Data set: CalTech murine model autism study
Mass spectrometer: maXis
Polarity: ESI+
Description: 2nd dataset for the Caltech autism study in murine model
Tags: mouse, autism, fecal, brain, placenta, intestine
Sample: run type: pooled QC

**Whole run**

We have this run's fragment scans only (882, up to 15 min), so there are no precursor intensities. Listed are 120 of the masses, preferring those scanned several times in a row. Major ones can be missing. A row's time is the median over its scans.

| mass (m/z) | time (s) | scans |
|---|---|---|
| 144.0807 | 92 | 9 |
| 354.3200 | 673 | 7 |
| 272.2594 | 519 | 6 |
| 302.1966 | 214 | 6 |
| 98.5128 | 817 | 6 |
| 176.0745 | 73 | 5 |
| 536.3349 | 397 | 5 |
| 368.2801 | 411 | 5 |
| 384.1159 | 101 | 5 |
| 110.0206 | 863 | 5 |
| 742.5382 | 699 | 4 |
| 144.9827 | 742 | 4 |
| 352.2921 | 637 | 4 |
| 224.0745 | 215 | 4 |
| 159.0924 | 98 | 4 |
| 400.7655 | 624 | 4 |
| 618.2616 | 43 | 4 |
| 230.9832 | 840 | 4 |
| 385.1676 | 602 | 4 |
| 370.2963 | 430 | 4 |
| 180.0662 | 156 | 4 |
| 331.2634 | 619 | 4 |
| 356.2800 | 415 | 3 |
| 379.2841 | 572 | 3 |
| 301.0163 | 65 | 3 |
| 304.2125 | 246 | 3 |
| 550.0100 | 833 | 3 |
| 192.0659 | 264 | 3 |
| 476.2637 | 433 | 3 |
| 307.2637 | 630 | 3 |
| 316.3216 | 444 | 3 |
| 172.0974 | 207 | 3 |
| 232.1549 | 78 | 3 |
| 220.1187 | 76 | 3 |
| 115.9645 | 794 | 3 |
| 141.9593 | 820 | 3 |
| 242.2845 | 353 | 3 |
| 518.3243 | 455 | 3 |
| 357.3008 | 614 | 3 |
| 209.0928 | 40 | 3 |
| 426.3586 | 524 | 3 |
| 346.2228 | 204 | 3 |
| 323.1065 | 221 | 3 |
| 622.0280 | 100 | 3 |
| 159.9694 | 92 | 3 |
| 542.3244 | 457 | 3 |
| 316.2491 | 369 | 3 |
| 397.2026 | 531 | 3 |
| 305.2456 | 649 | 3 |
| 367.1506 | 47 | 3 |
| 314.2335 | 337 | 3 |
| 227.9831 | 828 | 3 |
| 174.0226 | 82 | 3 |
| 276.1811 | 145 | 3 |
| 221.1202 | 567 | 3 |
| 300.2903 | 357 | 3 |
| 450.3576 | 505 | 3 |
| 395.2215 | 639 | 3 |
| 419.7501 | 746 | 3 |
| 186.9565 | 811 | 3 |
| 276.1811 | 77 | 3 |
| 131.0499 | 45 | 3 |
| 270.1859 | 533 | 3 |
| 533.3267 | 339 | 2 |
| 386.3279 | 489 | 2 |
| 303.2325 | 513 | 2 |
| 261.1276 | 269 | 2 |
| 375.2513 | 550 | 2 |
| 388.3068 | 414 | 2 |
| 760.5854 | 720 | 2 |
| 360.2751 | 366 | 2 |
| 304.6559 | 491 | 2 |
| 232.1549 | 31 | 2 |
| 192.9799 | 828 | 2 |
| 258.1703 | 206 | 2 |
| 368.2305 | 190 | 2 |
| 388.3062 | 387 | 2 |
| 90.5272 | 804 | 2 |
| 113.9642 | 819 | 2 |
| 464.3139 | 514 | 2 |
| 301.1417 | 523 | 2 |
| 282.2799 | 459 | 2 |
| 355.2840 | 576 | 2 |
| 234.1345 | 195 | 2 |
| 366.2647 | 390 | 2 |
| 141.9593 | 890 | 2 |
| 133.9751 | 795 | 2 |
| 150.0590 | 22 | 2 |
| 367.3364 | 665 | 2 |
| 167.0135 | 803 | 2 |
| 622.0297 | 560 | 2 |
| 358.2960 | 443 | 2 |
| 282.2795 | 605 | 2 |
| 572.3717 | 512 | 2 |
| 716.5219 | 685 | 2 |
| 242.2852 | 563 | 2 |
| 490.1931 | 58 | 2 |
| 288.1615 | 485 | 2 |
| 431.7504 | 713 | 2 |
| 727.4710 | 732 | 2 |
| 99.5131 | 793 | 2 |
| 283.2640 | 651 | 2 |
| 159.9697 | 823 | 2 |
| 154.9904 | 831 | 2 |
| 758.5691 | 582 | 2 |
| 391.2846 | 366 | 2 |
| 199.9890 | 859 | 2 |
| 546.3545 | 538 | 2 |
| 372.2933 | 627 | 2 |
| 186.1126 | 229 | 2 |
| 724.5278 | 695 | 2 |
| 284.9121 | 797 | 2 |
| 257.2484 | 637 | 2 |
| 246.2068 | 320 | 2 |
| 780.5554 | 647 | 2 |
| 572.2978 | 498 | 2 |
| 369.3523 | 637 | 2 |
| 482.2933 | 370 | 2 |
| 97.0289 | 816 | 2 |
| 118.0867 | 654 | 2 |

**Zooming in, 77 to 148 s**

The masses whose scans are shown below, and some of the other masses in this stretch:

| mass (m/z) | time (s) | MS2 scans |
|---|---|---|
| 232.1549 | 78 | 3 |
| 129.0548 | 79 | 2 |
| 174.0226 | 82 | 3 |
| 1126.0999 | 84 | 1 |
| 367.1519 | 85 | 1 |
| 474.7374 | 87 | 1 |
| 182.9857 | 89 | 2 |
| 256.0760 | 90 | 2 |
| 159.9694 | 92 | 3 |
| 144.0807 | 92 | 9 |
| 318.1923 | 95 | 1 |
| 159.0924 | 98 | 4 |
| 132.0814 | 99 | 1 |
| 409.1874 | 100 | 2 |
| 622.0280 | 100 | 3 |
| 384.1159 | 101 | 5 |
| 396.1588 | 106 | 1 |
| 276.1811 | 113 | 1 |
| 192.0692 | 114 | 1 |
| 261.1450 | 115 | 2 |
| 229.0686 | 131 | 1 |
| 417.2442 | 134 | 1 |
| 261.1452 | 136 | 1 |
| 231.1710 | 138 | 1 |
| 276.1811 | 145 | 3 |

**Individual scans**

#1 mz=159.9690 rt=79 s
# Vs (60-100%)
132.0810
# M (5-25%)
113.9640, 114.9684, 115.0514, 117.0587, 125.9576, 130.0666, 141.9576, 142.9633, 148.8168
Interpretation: Losses from the precursor: CH2O2 to 113.9640.

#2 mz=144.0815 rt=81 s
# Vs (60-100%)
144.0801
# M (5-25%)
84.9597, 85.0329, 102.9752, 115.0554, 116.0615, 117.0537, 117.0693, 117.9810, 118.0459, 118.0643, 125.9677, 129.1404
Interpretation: Tentative composition C10H10N+. A better scan would help confirm this.

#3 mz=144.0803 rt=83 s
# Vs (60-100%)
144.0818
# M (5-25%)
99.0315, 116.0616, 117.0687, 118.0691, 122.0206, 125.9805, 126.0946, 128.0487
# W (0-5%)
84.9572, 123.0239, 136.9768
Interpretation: Tentative composition C10H10N+. A better scan would help confirm this.

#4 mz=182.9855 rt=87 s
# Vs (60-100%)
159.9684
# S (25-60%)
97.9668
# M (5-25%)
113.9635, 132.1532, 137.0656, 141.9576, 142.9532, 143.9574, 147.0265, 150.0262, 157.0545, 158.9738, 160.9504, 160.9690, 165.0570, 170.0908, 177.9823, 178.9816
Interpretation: Likely inorganic or metal-containing ion. Confidence 0.80.

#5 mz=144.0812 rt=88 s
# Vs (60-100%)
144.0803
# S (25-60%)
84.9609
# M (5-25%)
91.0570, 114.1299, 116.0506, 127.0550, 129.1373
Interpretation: Tentative composition C10H10N+.

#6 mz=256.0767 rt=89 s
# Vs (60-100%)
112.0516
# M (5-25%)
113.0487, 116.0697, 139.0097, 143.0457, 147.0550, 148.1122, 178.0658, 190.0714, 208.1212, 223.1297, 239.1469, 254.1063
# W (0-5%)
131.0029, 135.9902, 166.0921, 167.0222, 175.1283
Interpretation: Low-mass fragments fit 143.0457 C5H7N2O3+.

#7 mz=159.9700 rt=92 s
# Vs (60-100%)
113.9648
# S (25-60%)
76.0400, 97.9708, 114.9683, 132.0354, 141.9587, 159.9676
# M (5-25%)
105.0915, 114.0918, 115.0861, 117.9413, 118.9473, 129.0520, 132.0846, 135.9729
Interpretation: Tentative composition C4H2NO4S+.

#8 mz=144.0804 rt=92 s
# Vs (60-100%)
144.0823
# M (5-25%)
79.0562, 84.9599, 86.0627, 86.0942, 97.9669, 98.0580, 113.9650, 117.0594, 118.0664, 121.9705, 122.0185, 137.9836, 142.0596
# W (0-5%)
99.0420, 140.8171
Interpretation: Tentative composition C10H10N+. A better scan would help confirm this.

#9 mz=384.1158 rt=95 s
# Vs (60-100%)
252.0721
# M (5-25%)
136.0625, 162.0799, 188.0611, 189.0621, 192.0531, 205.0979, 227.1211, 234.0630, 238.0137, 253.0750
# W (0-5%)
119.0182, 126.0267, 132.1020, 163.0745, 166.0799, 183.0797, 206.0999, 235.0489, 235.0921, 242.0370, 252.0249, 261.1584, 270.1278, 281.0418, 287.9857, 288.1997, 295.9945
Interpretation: Formula C14H17N5O8, ion [M+H]+. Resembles S-N6-succinyladenosine (O=C(O)CC(Nc1ncnc2c1ncn2C1OC(CO)C(O)C1O)C(=O)O) but not peak for peak; possibly an isomer. Belongs to Purine nucleosides.
Peak formulas, by exact mass: 136.0625 C5H6N5+; 192.0531 C7H6N5O2+; 252.0721 C8H14NO8+

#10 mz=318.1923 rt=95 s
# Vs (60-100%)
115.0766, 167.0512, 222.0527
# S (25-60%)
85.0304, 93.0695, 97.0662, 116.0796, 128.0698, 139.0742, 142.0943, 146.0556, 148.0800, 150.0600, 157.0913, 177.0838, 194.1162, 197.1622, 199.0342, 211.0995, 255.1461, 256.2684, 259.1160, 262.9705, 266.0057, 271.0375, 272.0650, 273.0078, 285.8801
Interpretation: Low-mass fragments fit 115.0766 C6H11O2+, 93.0695 C7H9+.

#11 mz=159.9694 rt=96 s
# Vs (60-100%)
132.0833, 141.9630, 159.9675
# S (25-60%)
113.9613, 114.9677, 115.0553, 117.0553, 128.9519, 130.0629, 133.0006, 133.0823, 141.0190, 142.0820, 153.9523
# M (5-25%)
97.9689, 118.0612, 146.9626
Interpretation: Likely inorganic or metal-containing ion. A better scan would help confirm this. Confidence 0.78.

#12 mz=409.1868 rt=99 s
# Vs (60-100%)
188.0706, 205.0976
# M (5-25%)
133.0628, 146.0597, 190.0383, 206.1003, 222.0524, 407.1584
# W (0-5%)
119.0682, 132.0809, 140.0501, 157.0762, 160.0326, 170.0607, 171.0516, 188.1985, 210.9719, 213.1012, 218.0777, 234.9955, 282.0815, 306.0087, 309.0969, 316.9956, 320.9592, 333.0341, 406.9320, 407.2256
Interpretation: Tentative composition C22H25N4O4+. Confidence 0.89.
Peak formulas, by exact mass: 170.0607 C11H8NO+; 188.0706 C11H10NO2+; 205.0976 C11H13N2O2+; 222.0524 C9H8N3O4+

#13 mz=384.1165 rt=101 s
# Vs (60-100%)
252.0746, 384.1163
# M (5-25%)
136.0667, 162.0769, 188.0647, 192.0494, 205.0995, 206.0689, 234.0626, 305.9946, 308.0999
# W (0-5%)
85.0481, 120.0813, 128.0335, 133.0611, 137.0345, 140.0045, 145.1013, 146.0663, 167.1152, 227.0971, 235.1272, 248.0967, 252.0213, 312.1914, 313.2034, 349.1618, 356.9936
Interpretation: Level 3: C14H17N5O8 | [M+H]+ | S-N6-succinyladenosine or isomer | O=C(O)CC(Nc1ncnc2c1ncn2C1OC(CO)C(O)C1O)C(=O)O. Class: Nucleosides, nucleotides, and analogues > Purine nucleosides.
Peak formulas, by exact mass: 162.0769 C6H12NO4+; 206.0689 C8H8N5O2+; 252.0746 C9H10N5O4+; 384.1163 precursor

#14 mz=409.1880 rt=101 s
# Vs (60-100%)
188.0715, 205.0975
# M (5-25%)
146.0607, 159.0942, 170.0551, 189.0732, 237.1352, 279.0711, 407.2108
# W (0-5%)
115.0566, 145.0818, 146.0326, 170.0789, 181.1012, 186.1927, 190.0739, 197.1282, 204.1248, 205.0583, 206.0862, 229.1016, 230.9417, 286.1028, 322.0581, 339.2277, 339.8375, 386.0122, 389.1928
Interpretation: The ion is C22H25N4O4+. Confidence 0.98.
Peak formulas, by exact mass: 146.0607 C9H8NO+; 188.0715 C11H10NO2+; 205.0975 C11H13N2O2+; 237.1352 C11H17N4O2+

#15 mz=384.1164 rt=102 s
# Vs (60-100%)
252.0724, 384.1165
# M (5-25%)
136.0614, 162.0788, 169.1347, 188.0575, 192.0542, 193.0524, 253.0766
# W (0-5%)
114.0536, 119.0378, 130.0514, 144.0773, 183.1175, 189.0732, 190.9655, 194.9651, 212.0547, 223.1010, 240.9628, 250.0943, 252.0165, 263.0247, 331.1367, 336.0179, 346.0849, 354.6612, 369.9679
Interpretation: [M+H]+ of C14H17N5O8. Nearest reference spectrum S-N6-succinyladenosine, O=C(O)CC(Nc1ncnc2c1ncn2C1OC(CO)C(O)C1O)C(=O)O; the fit is partial, so an isomer is as likely.
Peak formulas, by exact mass: 136.0614 C4H10NO4+; 162.0788 C7H8N5+; 188.0575 C8H6N5O+; 252.0724 C8H14NO8+; 384.1165 precursor

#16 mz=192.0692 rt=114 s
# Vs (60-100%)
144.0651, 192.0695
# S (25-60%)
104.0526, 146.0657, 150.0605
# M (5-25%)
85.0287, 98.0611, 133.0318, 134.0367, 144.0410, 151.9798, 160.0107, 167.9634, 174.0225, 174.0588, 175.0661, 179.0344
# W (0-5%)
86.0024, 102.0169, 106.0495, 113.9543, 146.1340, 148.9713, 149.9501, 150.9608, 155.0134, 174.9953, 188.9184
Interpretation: Tentative composition C7H14NO3S+. This spectrum alone may not be enough to confirm it.

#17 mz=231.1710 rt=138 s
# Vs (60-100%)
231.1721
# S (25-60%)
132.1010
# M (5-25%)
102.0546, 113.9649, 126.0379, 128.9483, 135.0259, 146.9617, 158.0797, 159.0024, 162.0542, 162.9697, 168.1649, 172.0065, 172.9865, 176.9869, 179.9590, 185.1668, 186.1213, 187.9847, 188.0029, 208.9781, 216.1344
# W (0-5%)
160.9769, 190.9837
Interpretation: Losses from the precursor: CH2O2 to 185.1668. Low-mass fragments fit 102.0546 C4H8NO2+.

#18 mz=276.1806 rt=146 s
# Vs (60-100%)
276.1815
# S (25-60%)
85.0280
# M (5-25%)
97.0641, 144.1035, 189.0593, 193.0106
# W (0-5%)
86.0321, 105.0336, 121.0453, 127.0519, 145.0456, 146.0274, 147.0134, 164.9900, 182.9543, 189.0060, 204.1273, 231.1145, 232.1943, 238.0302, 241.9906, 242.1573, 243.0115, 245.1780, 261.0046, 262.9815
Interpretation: CAR 6:0;O, C13H25NO5, [M+H]+; acylcarnitine by its class-specific fragments. Only the carbons, unsaturation and extra oxygens of the chain are known.
Peak formulas, by exact mass: 85.0280 C4H5O2+; 105.0336 C7H5O+; 144.1035 C7H14NO2+; 276.1815 precursor

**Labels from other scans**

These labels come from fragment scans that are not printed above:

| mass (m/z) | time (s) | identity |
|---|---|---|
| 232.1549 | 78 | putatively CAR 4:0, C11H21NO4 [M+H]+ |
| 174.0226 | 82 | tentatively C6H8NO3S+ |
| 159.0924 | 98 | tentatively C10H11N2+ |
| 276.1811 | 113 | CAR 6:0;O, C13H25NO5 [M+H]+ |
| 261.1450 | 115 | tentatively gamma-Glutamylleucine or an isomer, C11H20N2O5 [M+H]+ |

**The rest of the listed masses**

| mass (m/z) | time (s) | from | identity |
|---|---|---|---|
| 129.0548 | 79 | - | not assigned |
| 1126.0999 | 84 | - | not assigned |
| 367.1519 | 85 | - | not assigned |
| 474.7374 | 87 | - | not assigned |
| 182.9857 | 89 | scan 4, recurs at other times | probably an inorganic or metal-containing ion (perhaps background, or a peak's tail) |
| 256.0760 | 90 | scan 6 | not assigned |
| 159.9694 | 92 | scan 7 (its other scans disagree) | tentatively C4H2NO4S+ |
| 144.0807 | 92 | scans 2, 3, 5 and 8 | tentatively C10H10N+ |
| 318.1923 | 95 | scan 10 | not assigned |
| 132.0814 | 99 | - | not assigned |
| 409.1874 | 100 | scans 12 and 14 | tentatively C22H25N4O4+ |
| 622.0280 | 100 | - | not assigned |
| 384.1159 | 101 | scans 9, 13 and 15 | tentatively S-N6-succinyladenosine or an isomer, C14H17N5O8 [M+H]+ |
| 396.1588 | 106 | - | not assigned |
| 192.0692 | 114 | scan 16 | tentatively C7H14NO3S+ |
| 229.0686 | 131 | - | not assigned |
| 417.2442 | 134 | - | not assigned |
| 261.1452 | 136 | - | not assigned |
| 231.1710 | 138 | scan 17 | not assigned |
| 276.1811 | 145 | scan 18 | CAR 6:0;O, C13H25NO5 [M+H]+ |